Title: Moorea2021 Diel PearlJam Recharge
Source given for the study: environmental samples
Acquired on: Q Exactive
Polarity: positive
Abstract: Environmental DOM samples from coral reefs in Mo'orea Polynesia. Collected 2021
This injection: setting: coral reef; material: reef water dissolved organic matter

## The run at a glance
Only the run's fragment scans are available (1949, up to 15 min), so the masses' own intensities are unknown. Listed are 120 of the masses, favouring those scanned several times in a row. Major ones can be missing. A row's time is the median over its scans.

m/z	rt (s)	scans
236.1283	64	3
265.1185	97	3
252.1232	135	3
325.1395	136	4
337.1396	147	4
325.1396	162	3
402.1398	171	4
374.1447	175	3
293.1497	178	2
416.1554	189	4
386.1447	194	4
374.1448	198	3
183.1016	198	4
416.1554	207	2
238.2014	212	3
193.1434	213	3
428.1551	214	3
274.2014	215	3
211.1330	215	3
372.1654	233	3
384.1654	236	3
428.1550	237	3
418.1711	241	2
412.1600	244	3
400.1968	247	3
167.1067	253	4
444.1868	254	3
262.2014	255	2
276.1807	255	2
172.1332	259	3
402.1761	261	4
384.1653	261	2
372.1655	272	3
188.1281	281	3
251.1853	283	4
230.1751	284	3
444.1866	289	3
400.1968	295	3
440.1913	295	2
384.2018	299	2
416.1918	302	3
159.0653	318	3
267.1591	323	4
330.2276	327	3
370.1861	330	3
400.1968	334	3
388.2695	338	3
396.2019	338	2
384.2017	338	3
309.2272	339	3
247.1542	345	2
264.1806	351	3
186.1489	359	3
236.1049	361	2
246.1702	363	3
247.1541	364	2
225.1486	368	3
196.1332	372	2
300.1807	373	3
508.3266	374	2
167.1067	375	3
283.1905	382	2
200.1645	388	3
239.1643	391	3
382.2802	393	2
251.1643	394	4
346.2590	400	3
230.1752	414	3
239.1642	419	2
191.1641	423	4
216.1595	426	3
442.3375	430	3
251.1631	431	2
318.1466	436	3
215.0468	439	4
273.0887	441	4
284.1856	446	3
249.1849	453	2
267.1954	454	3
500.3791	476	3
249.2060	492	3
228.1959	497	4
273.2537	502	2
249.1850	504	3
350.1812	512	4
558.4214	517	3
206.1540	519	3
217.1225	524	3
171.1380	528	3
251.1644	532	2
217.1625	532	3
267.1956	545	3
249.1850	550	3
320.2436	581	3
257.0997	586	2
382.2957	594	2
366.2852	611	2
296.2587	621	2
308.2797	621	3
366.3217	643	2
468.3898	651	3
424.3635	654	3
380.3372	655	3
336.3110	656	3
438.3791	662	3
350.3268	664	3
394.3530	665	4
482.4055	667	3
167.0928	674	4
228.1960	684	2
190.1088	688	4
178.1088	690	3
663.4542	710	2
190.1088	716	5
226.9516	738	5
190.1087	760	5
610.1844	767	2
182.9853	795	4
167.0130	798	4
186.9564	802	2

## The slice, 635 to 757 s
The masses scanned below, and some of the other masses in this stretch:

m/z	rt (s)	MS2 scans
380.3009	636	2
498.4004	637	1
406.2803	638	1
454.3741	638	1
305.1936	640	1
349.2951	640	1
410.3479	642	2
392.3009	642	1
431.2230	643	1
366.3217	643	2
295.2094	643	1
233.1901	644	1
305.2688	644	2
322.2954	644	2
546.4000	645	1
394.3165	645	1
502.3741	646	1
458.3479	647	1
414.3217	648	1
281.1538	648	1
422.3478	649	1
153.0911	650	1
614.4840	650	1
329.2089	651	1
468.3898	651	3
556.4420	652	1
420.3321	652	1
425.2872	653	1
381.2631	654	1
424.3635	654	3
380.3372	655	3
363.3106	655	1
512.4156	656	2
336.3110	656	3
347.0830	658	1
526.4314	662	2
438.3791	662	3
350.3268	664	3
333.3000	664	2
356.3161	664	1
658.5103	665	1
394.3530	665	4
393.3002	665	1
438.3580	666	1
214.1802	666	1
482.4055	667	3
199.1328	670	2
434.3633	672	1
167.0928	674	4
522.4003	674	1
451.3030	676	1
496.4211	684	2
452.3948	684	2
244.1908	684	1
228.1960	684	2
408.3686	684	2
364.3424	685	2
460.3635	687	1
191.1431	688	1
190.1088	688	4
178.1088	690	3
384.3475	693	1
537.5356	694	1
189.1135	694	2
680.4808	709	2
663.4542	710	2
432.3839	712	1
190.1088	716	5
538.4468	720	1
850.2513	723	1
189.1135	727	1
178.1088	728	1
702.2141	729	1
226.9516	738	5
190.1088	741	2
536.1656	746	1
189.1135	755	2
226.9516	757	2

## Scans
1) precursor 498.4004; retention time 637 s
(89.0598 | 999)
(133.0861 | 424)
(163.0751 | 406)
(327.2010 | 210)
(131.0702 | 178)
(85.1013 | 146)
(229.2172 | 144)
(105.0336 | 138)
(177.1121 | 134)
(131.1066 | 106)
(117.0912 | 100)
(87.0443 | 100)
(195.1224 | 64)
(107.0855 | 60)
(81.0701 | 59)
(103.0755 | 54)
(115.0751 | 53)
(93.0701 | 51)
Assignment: [M+NH4]+ of C25H52O8; a weak lead is CCCCCCCCCCCOCCOCCOCCOCCOCCOCCOCCO or something close to it. Likely class: Organooxygen compounds.
Annotated peaks:
- 327.2010: C14H31O8+ loss of C11H25N
- 229.2172: C14H29O2+
- 195.1224: C8H19O5+
- 177.1121: C8H17O4+
- 163.0751: C10H11O2+
- 133.0861: C6H13O3+
- 131.1066: C7H15O2+
- 131.0702: C6H11O3+
- 117.0912: C6H13O2+
- 115.0751: C6H11O2+
- 107.0855: C8H11+
- 105.0336: C7H5O+
- 103.0755: C5H11O2+
- 93.0701: C7H9+
- 89.0598: C4H9O2+
- 87.0443: C4H7O2+
- 85.1013: C6H13+
- 81.0701: C6H9+

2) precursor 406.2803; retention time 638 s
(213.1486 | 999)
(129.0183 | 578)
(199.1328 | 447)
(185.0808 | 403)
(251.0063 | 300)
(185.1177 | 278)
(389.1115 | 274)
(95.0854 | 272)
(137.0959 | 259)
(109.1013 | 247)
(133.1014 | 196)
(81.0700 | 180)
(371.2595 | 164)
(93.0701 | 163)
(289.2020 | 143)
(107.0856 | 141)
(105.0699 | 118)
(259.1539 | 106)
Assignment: C20H40NO7+; most likely C20H36O7 as [M+NH4]+. No structure assigned. A better scan would help confirm this.
Annotated peaks:
- 289.2020: C15H29O5+ loss of C5H11NO2
- 259.1539: C13H23O5+ loss of C7H17NO2
- 213.1486: C12H21O3+ loss of C8H19NO4
- 199.1328: C11H19O3+
- 185.1177: C10H17O3+
- 185.0808: C9H13O4+
- 137.0959: C9H13O+
- 133.1014: C10H13+
- 129.0183: C5H5O4+
- 109.1013: C8H13+
- 107.0856: C8H11+
- 105.0699: C8H9+
- 95.0854: C7H11+
- 93.0701: C7H9+
- 81.0700: C6H9+

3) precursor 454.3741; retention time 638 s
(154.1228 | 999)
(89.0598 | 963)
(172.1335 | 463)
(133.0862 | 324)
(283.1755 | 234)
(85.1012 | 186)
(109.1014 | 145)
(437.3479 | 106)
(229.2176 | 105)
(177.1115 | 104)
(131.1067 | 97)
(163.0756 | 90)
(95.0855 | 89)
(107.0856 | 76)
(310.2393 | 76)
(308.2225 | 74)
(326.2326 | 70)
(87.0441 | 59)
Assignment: Ion formula C23H52NO7+; adduct and structure open.
Annotated peaks:
- 437.3479: C23H49O7+ loss of NH3
- 283.1755: C12H27O7+ loss of C11H25N
- 177.1115: C8H17O4+
- 172.1335: C9H18NO2+
- 163.0756: C10H11O2+
- 154.1228: C9H16NO+
- 133.0862: C6H13O3+
- 131.1067: C7H15O2+
- 109.1014: C8H13+
- 107.0856: C8H11+
- 95.0855: C7H11+
- 89.0598: C4H9O2+
- 87.0441: C4H7O2+
- 85.1012: C6H13+

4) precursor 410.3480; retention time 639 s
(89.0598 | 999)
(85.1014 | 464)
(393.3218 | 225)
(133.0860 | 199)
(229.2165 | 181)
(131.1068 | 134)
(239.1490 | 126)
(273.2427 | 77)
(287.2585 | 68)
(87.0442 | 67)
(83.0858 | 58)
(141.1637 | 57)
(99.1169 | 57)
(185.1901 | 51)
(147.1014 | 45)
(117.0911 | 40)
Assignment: [M+NH4]+ of C21H44O6; a weak lead is 2-[2-[2-[2-(2-undecoxyethoxy)ethoxy]ethoxy]ethoxy]ethanol, CCCCCCCCCCCOCCOCCOCCOCCOCCO or something close to it. Likely class: Organooxygen compounds.
Annotated peaks:
- 393.3218: C21H45O6+ loss of NH3
- 239.1490: C10H23O6+ loss of C11H25N
- 185.1901: C12H25O+
- 147.1014: C7H15O3+
- 141.1637: C10H21+
- 131.1068: C7H15O2+
- 117.0911: C6H13O2+
- 99.1169: C7H15+
- 87.0442: C4H7O2+
- 85.1014: C6H13+
- 83.0858: C6H11+

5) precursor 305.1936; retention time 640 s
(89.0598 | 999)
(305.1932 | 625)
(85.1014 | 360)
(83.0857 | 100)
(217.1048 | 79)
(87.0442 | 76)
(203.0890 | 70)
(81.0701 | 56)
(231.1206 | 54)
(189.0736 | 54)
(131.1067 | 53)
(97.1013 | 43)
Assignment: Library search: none. No confident formula. Small ions: 89.0598 C4H9O2+, 87.0442 C4H7O2+, 85.1014 C6H13+, 83.0857 C6H11+, 81.0701 C6H9+. Possible markers: 89.0598 (polyethylene glycol unit).

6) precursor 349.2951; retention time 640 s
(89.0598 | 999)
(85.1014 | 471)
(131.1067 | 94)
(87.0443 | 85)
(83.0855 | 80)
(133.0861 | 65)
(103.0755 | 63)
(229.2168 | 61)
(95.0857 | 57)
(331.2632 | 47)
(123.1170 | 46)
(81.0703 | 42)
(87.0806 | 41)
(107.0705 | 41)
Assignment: C19H41O5+; most likely C19H40O5 as [M+H]+. No structure assigned. Likely class: Organooxygen compounds.
Annotated peaks:
- 229.2168: C14H29O2+ loss of C5H12O3
- 131.1067: C7H15O2+
- 123.1170: C9H15+
- 107.0705: C4H11O3+
- 103.0755: C5H11O2+
- 95.0857: C7H11+
- 87.0806: C5H11O+
- 87.0443: C4H7O2+
- 85.1014: C6H13+
- 83.0855: C6H11+
- 81.0703: C6H9+
Structure candidates for C19H40O5 [M+H]+, most likely first:
- CCCCCCCCCCOCCOCCOCCOCC(C)O (in silico) (0.08)
- CCCCCCCCCCOCC(C)OCCOCCOCCO (in silico) (0.03)
- CCCCCCCCCCOCCOCCOCCOCCCO (in silico) (0.03)
- something else (0.86)

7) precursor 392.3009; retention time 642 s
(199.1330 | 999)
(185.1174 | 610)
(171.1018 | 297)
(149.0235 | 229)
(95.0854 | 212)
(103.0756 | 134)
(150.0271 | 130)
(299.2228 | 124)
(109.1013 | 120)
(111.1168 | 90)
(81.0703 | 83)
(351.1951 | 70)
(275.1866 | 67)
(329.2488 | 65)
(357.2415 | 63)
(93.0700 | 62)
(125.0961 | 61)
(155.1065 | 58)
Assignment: C20H42NO6+; most likely C20H38O6 as [M+NH4]+. No structure assigned.
Annotated peaks:
- 299.2228: C17H31O4+
- 199.1330: C11H19O3+
- 185.1174: C10H17O3+
- 171.1018: C9H15O3+
- 155.1065: C9H15O2+
- 125.0961: C8H13O+
- 111.1168: C8H15+
- 109.1013: C8H13+
- 103.0756: C5H11O2+
- 95.0854: C7H11+
- 93.0700: C7H9+
- 81.0703: C6H9+

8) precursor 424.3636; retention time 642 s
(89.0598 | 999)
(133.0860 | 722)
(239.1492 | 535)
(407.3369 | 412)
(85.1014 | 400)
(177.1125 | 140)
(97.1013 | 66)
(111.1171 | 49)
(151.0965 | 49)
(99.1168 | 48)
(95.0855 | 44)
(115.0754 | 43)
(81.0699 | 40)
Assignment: Likely Laureth-5, CCCCCCCCCCCCOCCOCCOCCOCCOCCO or a close isomer (C22H46O6, [M+NH4]+). Likely class: Organooxygen compounds.
Annotated peaks:
- 407.3369: C22H47O6+ loss of NH3
- 239.1492: C10H23O6+ loss of C12H27N
- 151.0965: C6H15O4+
- 115.0754: C6H11O2+
- 111.1171: C8H15+
- 99.1168: C7H15+
- 97.1013: C7H13+
- 95.0855: C7H11+
- 85.1014: C6H13+
- 81.0699: C6H9+

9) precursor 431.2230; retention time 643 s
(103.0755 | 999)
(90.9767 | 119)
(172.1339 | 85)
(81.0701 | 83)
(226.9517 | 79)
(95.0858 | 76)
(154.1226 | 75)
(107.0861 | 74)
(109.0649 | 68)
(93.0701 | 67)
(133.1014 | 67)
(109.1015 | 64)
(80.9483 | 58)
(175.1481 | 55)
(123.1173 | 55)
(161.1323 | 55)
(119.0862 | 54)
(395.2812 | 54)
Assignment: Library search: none. No confident formula. Small ions: 172.1339 C9H18NO2+, 161.1323 C12H17+, 154.1226 C9H16NO+, 133.1014 C10H13+, 123.1173 C9H15+, 109.1015 C8H13+, 109.0649 C7H9O+, 107.0861 C8H11+, 103.0755 C5H11O2+, 95.0858 C7H11+, 93.0701 C7H9+, 81.0701 C6H9+.

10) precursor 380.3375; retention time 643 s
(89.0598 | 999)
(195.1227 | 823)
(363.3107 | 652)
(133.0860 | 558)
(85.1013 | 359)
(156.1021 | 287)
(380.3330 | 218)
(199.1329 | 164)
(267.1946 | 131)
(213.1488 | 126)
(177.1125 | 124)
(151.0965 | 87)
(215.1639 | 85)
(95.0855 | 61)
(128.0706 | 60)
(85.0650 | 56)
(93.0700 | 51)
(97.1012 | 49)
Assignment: Ion formula C20H46NO5+; adduct and structure open. Likely class: Organooxygen compounds.
Annotated peaks:
- 380.3330: C20H46NO5+ (precursor)
- 363.3107: C20H43O5+ loss of NH3
- 199.1329: C11H19O3+
- 195.1227: C8H19O5+ loss of C12H27N
- 156.1021: C8H14NO2+
- 151.0965: C6H15O4+
- 97.1012: C7H13+
- 95.0855: C7H11+
- 93.0700: C7H9+
- 85.1013: C6H13+
- 85.0650: C5H9O+

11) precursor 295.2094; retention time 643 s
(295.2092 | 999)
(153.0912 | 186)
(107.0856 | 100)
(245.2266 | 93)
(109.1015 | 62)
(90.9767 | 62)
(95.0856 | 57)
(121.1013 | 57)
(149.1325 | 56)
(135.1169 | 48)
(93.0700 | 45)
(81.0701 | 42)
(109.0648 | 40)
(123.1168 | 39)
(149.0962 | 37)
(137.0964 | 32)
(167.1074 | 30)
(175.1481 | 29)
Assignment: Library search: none. No confident formula. Small ions: 149.1325 C11H17+, 149.0962 C10H13O+, 137.0964 C9H13O+, 135.1169 C10H15+, 123.1168 C9H15+, 121.1013 C9H13+, 109.1015 C8H13+, 109.0648 C7H9O+, 107.0856 C8H11+, 95.0856 C7H11+, 93.0700 C7H9+, 81.0701 C6H9+.

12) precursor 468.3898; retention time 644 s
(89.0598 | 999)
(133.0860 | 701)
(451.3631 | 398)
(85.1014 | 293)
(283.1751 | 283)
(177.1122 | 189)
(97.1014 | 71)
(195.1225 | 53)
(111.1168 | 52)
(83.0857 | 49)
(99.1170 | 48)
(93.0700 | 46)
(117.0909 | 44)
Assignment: C24H54NO7+; most likely C24H50O7 as [M+NH4]+. No structure assigned. Likely class: Organooxygen compounds.
Annotated peaks:
- 451.3631: C24H51O7+ loss of NH3
- 283.1751: C12H27O7+ loss of C12H27N
- 195.1225: C8H19O5+
- 117.0909: C6H13O2+
- 111.1168: C8H15+
- 99.1170: C7H15+
- 97.1014: C7H13+
- 93.0700: C7H9+
- 85.1014: C6H13+
- 83.0857: C6H11+
Structure candidates for C24H50O7 [M+NH4]+, most likely first:
- Hexaethylene glycol monododecyl ether, CCCCCCCCCCCCOCCOCCOCCOCCOCCOCCO (0.38)
- CCCCCCCCCCC(C)OCCOCCOCCOCCOCCOCCO (in silico) (0.05)
- something else (0.57)

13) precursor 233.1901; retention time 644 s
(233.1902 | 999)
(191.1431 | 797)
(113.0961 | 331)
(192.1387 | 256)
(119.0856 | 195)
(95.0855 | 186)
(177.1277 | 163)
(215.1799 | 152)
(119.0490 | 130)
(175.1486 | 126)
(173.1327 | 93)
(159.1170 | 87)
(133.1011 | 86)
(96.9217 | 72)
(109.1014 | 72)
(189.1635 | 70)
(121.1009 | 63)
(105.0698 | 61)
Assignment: Ion formula C16H25O+; adduct and structure open.
Annotated peaks:
- 233.1902: C16H25O+ (precursor)
- 215.1799: C16H23+ loss of H2O
- 191.1431: C13H19O+ loss of C3H6
- 189.1635: C14H21+ loss of C2H4O
- 177.1277: C12H17O+ loss of C4H8
- 175.1486: C13H19+ loss of C3H6O
- 173.1327: C13H17+ loss of C3H8O
- 159.1170: C12H15+ loss of C4H10O
- 133.1011: C10H13+ loss of C6H12O
- 121.1009: C9H13+ loss of C7H12O
- 119.0856: C9H11+ loss of C7H14O
- 119.0490: C8H7O+ loss of C8H18
- 113.0961: C7H13O+ loss of C9H12
- 109.1014: C8H13+ loss of C8H12O
- 105.0698: C8H9+ loss of C8H16O
- 95.0855: C7H11+ loss of C9H14O

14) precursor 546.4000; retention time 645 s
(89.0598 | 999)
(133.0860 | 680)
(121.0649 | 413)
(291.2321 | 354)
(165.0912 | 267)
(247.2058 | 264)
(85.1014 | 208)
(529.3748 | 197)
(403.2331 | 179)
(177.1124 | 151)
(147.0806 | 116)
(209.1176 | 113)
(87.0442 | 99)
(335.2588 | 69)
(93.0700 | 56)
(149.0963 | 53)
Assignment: [M+NH4]+ of C29H52O8; a weak lead is CCCCCCCCCc1ccc(OCCOCCOCCOCCOCCOCCOCCO)cc1 or something close to it. Likely class: Benzene and substituted derivatives.
Annotated peaks:
- 529.3748: C29H53O8+ loss of NH3
- 403.2331: C20H35O8+ loss of C9H21N
- 291.2321: C19H31O2+
- 247.2058: C17H27O+
- 209.1176: C12H17O3+
- 165.0912: C10H13O2+
- 149.0963: C10H13O+
- 147.0806: C10H11O+
- 121.0649: C8H9O+
- 93.0700: C7H9+
- 87.0442: C4H7O2+
- 85.1014: C6H13+
Structure candidates for C29H52O8 [M+NH4]+, most likely first:
- CCCCCCCCCc1ccc(OCCOCCOCCOCCOCCOCCOCCO)cc1 (0.22)
- CCCCCCC(C)(C)c1ccc(OCCOCCOCCOCCOCCOCCOCCO)cc1 (0.18)
- something else (0.60)

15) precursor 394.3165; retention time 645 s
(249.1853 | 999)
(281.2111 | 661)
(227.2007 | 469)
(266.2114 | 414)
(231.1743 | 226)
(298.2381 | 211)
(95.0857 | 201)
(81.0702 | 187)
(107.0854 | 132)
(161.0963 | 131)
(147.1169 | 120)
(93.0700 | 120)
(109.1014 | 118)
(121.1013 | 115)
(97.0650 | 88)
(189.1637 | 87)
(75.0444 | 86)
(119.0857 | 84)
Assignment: Ion formula C20H44NO6+; adduct and structure open. A better scan would help confirm this.

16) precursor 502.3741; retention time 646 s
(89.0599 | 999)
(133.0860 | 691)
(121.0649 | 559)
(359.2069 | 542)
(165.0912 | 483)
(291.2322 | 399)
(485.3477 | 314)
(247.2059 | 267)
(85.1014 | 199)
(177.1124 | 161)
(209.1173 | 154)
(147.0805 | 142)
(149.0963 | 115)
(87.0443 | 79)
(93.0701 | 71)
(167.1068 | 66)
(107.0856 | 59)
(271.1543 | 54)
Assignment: C27H52NO7+; most likely C27H48O7 as [M+NH4]+. No structure assigned. Likely class: Benzene and substituted derivatives.
Annotated peaks:
- 485.3477: C27H49O7+ loss of NH3
- 359.2069: C18H31O7+ loss of C9H21N
- 271.1543: C14H23O5+
- 247.2059: C17H27O+
- 209.1173: C12H17O3+
- 167.1068: C10H15O2+
- 165.0912: C10H13O2+
- 149.0963: C10H13O+
- 147.0805: C10H11O+
- 121.0649: C8H9O+
- 107.0856: C8H11+
- 93.0701: C7H9+
- 87.0443: C4H7O2+
- 85.1014: C6H13+
Structure candidates for C27H48O7 [M+NH4]+, most likely first:
- CCCCCCC(C)(C)c1ccc(OCCOCCOCCOCCOCCOCCO)cc1 (0.21)
- CCCCCCCCCc1ccc(OCCOCCOCCOCCOCCOCCO)cc1 (0.14)
- something else (0.65)

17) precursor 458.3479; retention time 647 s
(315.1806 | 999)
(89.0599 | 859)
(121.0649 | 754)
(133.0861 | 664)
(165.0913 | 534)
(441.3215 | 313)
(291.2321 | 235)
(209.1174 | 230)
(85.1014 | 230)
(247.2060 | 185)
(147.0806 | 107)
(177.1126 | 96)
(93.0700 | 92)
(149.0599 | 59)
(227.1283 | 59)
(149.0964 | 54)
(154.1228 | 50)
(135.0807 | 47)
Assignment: Ion formula C25H48NO6+; adduct and structure open. Likely class: Benzene and substituted derivatives.
Annotated peaks:
- 441.3215: C25H45O6+ loss of NH3
- 315.1806: C16H27O6+ loss of C9H21N
- 247.2060: C17H27O+
- 227.1283: C12H19O4+
- 209.1174: C12H17O3+
- 165.0913: C10H13O2+
- 154.1228: C9H16NO+
- 149.0964: C10H13O+
- 149.0599: C9H9O2+
- 147.0806: C10H11O+
- 135.0807: C9H11O+
- 121.0649: C8H9O+
- 93.0700: C7H9+
- 85.1014: C6H13+

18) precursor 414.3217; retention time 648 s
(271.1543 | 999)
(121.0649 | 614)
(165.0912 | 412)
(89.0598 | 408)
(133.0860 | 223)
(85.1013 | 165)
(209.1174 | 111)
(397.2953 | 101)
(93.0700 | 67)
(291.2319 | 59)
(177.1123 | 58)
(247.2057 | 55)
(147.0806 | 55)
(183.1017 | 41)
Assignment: C23H44NO5+; most likely C23H40O5 as [M+NH4]+. No structure assigned.
Annotated peaks:
- 397.2953: C23H41O5+ loss of NH3
- 271.1543: C14H23O5+ loss of C9H21N
- 209.1174: C12H17O3+
- 183.1017: C10H15O3+
- 165.0912: C10H13O2+
- 147.0806: C10H11O+
- 121.0649: C8H9O+
- 93.0700: C7H9+
- 85.1013: C6H13+

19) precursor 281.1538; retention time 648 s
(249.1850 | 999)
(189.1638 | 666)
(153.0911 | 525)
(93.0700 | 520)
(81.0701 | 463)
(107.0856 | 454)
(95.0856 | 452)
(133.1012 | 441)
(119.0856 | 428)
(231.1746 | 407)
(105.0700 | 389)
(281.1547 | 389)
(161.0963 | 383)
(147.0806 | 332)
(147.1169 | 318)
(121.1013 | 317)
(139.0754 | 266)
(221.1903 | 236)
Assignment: Ion formula C19H21O2+; adduct and structure open.
Annotated peaks:
- 281.1547: C19H21O2+ (precursor)
- 161.0963: C11H13O+ loss of C8H8O
- 153.0911: C9H13O2+ loss of C10H8
- 147.1169: C11H15+ loss of C8H6O2
- 147.0806: C10H11O+ loss of C9H10O
- 139.0754: C8H11O2+ loss of C11H10
- 133.1012: C10H13+ loss of C9H8O2
- 121.1013: C9H13+ loss of C10H8O2
- 119.0856: C9H11+ loss of C10H10O2
- 107.0856: C8H11+ loss of C11H10O2
- 105.0700: C8H9+ loss of C11H12O2
- 95.0856: C7H11+ loss of C12H10O2
- 93.0700: C7H9+ loss of C12H12O2
- 81.0701: C6H9+

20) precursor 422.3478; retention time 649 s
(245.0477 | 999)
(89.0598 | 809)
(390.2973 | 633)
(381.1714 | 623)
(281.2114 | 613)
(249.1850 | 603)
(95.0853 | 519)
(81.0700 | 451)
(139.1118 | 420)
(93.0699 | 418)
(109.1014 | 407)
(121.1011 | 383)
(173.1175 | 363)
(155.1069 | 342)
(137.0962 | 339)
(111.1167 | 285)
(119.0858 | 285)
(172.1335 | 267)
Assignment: Ion formula C22H48NO6+; adduct and structure open. A better scan would help confirm this.
Annotated peaks:
- 173.1175: C9H17O3+
- 172.1335: C9H18NO2+
- 155.1069: C9H15O2+
- 139.1118: C9H15O+
- 137.0962: C9H13O+
- 121.1011: C9H13+
- 119.0858: C9H11+
- 111.1167: C8H15+
- 109.1014: C8H13+
- 95.0853: C7H11+
- 93.0699: C7H9+
- 81.0700: C6H9+

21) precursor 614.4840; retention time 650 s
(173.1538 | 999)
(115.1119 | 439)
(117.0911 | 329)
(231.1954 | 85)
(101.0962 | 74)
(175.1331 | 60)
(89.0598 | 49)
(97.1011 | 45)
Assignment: C31H68NO10+; most likely C31H64O10 as [M+NH4]+. No structure assigned. Likely class: Organooxygen compounds.
Annotated peaks:
- 231.1954: C13H27O3+
- 175.1331: C9H19O3+
- 173.1538: C10H21O2+
- 117.0911: C6H13O2+
- 115.1119: C7H15O+
- 101.0962: C6H13O+
- 97.1011: C7H13+
- 89.0598: C4H9O2+
Structure candidates for C31H64O10 [M+NH4]+, most likely first:
- CCCCOCC(C)OCC(C)OCC(C)OCC(C)OCC(C)OCC(C)OCC(C)OCC(C)OCC(C)O (0.43)
- CCCCOC(C)COC(C)COC(C)COC(C)COC(C)COC(C)COC(C)COC(C)COC(C)CO (0.14)
- something else (0.43)

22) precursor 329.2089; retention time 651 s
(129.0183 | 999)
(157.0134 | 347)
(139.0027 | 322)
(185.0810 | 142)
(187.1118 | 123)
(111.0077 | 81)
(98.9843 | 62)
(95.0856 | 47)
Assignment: Ion formula C19H30NaO3+; adduct and structure open. Another ion of the same compound would help confirm this. Some main peaks are unassigned, so the spectrum may be mixed.

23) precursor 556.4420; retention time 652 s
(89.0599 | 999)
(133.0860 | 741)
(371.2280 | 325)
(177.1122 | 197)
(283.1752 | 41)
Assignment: Likely Octaethylene glycol monododecyl ether, CCCCCCCCCCCCOCCOCCOCCOCCOCCOCCOCCOCCO or a close isomer (C28H58O9, [M+NH4]+). Likely class: Organooxygen compounds.
Annotated peaks:
- 371.2280: C16H35O9+ loss of C12H27N
- 283.1752: C12H27O7+
- 177.1122: C8H17O4+
- 133.0860: C6H13O3+
- 89.0599: C4H9O2+

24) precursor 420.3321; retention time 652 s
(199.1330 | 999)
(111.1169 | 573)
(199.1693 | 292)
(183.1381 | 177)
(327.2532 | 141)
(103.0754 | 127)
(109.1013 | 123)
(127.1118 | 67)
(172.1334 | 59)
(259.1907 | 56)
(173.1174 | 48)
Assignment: [M+NH4]+ of C22H42O6; a weak lead is Bis(2-butoxyethyl) decanedioate, CCCCOCCOC(=O)CCCCCCCCC(=O)OCCOCCCC or something close to it.
Annotated peaks:
- 327.2532: C19H35O4+
- 259.1907: C14H27O4+ loss of C8H19NO2
- 199.1693: C12H23O2+
- 199.1330: C11H19O3+
- 183.1381: C11H19O2+
- 173.1174: C9H17O3+
- 172.1334: C9H18NO2+
- 127.1118: C8H15O+
- 111.1169: C8H15+
- 109.1013: C8H13+
- 103.0754: C5H11O2+

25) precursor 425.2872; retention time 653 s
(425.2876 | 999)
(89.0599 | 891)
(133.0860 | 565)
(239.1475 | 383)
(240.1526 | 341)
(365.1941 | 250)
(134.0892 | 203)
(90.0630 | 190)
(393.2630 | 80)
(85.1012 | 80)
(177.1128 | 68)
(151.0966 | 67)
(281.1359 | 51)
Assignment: Comes out with scan 24, and together they fit one molecule, C22H42O6, as [M+NH4]+ there and [M+Na]+ here. That would make the ion C22H42NaO6+.
Annotated peaks:
- 425.2876: C22H42NaO6+ (precursor)
- 281.1359: C13H22NaO5+ loss of C9H20O
- 151.0966: C6H15O4+
- 85.1012: C6H13+

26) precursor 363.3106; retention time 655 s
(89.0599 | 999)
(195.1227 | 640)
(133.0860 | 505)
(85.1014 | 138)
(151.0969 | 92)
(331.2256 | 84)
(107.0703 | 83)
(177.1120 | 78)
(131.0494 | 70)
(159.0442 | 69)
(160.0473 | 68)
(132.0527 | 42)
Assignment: [M+H]+ of C20H42O5; a weak lead is 3,6,9,12-Tetraoxatetracosan-1-ol, CCCCCCCCCCCCOCCOCCOCCOCCO or something close to it. Likely class: Organooxygen compounds.
Annotated peaks:
- 195.1227: C8H19O5+ loss of C12H24
- 151.0969: C6H15O4+
- 107.0703: C4H11O3+
- 85.1014: C6H13+
Structure candidates for C20H42O5 [M+H]+, most likely first:
- 3,6,9,12-Tetraoxatetracosan-1-ol, CCCCCCCCCCCCOCCOCCOCCOCCO (0.30)
- 2-[2-[2-[2-(3-methylundecoxy)ethoxy]ethoxy]ethoxy]ethanol, CCCCCCCCC(C)CCOCCOCCOCCOCCO (0.03)
- something else (0.67)

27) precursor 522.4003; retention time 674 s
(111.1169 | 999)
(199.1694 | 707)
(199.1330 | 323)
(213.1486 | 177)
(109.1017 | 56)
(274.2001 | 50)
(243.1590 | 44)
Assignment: Tentative composition C27H56NO8+.
Annotated peaks:
- 243.1590: C13H23O4+
- 213.1486: C12H21O3+
- 199.1694: C12H23O2+
- 199.1330: C11H19O3+
- 111.1169: C8H15+
- 109.1017: C8H13+

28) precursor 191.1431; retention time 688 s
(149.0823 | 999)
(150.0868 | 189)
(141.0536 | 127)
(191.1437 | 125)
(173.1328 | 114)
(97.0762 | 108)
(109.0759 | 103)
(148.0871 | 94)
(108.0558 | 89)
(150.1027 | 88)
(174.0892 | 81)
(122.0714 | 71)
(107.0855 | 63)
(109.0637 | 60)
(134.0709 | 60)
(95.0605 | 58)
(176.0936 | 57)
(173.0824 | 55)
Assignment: Ion formula C13H19O+; adduct and structure open. Another ion of the same compound would help confirm this. Some main peaks are unassigned, so the spectrum may be mixed.

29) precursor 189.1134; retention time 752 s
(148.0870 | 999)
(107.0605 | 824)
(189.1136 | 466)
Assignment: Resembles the [M+H-H2O]+ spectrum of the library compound (CCc1noc(C2CN=CNC2)n1, m/z 163.0978); the precursor differs by +C2H2. That gives C10H13N4+. The scaffold is a hypothesis.
Annotated peaks:
- 189.1136: C10H13N4+ (precursor)
- 148.0870: C8H10N3+ loss of C2H3N
- 107.0605: C6H7N2+ loss of C4H6N2

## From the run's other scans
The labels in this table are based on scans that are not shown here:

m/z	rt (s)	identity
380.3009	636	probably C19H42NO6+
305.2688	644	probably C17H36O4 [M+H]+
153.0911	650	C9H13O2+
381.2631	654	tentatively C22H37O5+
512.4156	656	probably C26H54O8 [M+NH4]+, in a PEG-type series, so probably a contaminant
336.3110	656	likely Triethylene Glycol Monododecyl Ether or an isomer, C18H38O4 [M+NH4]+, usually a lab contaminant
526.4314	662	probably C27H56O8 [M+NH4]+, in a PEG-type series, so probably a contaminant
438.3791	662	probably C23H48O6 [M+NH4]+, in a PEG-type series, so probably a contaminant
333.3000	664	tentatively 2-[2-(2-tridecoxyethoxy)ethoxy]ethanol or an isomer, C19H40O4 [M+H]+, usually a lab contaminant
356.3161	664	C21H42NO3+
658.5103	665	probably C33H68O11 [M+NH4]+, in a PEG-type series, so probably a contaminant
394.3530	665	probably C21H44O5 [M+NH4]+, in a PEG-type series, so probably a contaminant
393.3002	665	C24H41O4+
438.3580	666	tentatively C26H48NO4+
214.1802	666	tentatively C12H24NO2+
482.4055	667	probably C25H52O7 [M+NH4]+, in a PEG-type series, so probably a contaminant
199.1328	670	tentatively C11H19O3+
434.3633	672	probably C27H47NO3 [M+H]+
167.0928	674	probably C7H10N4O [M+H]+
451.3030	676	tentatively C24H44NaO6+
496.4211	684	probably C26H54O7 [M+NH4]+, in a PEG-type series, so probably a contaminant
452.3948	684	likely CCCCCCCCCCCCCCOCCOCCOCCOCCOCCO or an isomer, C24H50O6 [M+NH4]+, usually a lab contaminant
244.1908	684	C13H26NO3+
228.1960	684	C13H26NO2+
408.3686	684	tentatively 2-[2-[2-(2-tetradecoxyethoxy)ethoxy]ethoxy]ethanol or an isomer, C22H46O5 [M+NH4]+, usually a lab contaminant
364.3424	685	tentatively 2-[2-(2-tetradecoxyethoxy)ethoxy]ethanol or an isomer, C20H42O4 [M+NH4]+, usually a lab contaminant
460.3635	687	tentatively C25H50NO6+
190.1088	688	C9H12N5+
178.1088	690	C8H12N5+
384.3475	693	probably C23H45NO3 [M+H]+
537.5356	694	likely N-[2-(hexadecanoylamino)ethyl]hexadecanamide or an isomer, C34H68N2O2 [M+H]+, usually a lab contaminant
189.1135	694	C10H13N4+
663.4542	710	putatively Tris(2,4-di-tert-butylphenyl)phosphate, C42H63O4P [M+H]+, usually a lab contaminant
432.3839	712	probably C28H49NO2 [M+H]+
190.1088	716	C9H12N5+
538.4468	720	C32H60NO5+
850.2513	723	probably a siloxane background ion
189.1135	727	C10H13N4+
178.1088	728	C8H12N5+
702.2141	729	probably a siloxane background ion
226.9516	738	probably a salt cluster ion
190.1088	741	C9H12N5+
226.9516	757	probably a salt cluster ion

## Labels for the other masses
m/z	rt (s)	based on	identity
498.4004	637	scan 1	tentatively CCCCCCCCCCCOCCOCCOCCOCCOCCOCCOCCO or an isomer, C25H52O8 [M+NH4]+, usually a lab contaminant
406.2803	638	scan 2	probably C20H36O7 [M+NH4]+
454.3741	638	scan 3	C23H52NO7+, in a PEG-type series, so probably a contaminant
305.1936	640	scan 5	unlabelled
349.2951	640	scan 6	probably C19H40O5 [M+H]+
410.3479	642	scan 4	tentatively 2-[2-[2-[2-(2-undecoxyethoxy)ethoxy]ethoxy]ethoxy]ethanol or an isomer, C21H44O6 [M+NH4]+, usually a lab contaminant
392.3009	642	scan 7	probably C20H38O6 [M+NH4]+
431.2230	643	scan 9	unlabelled
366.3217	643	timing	probably [M+NH4]+ of the molecule that gives 349.2951 (C19H40O5)
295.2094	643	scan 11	unlabelled
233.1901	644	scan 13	C16H25O+
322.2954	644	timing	probably [M+NH4]+ of the molecule that gives 305.2688 (C17H36O4)
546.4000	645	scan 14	tentatively CCCCCCCCCc1ccc(OCCOCCOCCOCCOCCOCCOCCO)cc1 or an isomer, C29H52O8 [M+NH4]+, usually a lab contaminant
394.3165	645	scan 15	probably C20H44NO6+
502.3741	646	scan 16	probably C27H48O7 [M+NH4]+, in a PEG-type series, so probably a contaminant
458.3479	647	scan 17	C25H48NO6+, in a PEG-type series, so probably a contaminant
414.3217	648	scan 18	probably C23H40O5 [M+NH4]+, in a PEG-type series, so probably a contaminant
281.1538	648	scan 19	C19H21O2+
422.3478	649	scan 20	probably C22H48NO6+
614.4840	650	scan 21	probably C31H64O10 [M+NH4]+, in a PEG-type series, so probably a contaminant
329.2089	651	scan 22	probably C19H30NaO3+ (the spectrum may be mixed)
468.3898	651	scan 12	probably C24H50O7 [M+NH4]+, in a PEG-type series, so probably a contaminant
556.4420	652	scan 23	likely Octaethylene glycol monododecyl ether or an isomer, C28H58O9 [M+NH4]+, usually a lab contaminant
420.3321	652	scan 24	tentatively Bis(2-butoxyethyl) decanedioate or an isomer, C22H42O6 [M+NH4]+, usually a lab contaminant
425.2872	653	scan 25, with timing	probably [M+Na]+ of the molecule that gives 420.3321 (tentatively Bis(2-butoxyethyl) decanedioate or an isomer), usually a lab contaminant
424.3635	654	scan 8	likely Laureth-5 or an isomer, C22H46O6 [M+NH4]+, usually a lab contaminant
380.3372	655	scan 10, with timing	probably [M+NH4]+ of the molecule that gives 363.3106 (tentatively 3,6,9,12-Tetraoxatetracosan-1-ol or an isomer), usually a lab contaminant
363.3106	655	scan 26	tentatively 3,6,9,12-Tetraoxatetracosan-1-ol or an isomer, C20H42O5 [M+H]+, usually a lab contaminant
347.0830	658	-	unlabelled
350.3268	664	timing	probably [M+NH4]+ of the molecule that gives 333.3000 (tentatively 2-[2-(2-tridecoxyethoxy)ethoxy]ethanol or an isomer), usually a lab contaminant
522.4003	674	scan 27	tentatively C27H56NO8+
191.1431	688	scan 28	probably C13H19O+ (the spectrum may be mixed)
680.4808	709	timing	probably [M+NH4]+ of the molecule that gives 663.4542 (putatively Tris(2,4-di-tert-butylphenyl)phosphate), usually a lab contaminant
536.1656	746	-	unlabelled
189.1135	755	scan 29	C10H13N4+

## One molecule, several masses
- At 640 s, 2 masses probably come from one molecule, C19H40O5: 349.2951 [M+H]+ and 366.3217 [M+NH4]+.
- At 644 s, 2 masses probably come from one molecule, C17H36O4: 305.2688 [M+H]+ and 322.2954 [M+NH4]+.
- At 652 s, 2 masses probably come from one molecule, tentatively Bis(2-butoxyethyl) decanedioate or an isomer (C22H42O6), usually a lab contaminant: 420.3321 [M+NH4]+ and 425.2872 [M+Na]+.
- At 655 s, 2 masses probably come from one molecule, tentatively 3,6,9,12-Tetraoxatetracosan-1-ol or an isomer (C20H42O5), usually a lab contaminant: 363.3106 [M+H]+ and 380.3372 [M+NH4]+.
- At 664 s, 2 masses probably come from one molecule, tentatively 2-[2-(2-tridecoxyethoxy)ethoxy]ethanol or an isomer (C19H40O4), usually a lab contaminant: 333.3000 [M+H]+ and 350.3268 [M+NH4]+.
- At 710 s, 2 masses probably come from one molecule, putatively Tris(2,4-di-tert-butylphenyl)phosphate (C42H63O4P), usually a lab contaminant: 663.4542 [M+H]+ and 680.4808 [M+NH4]+.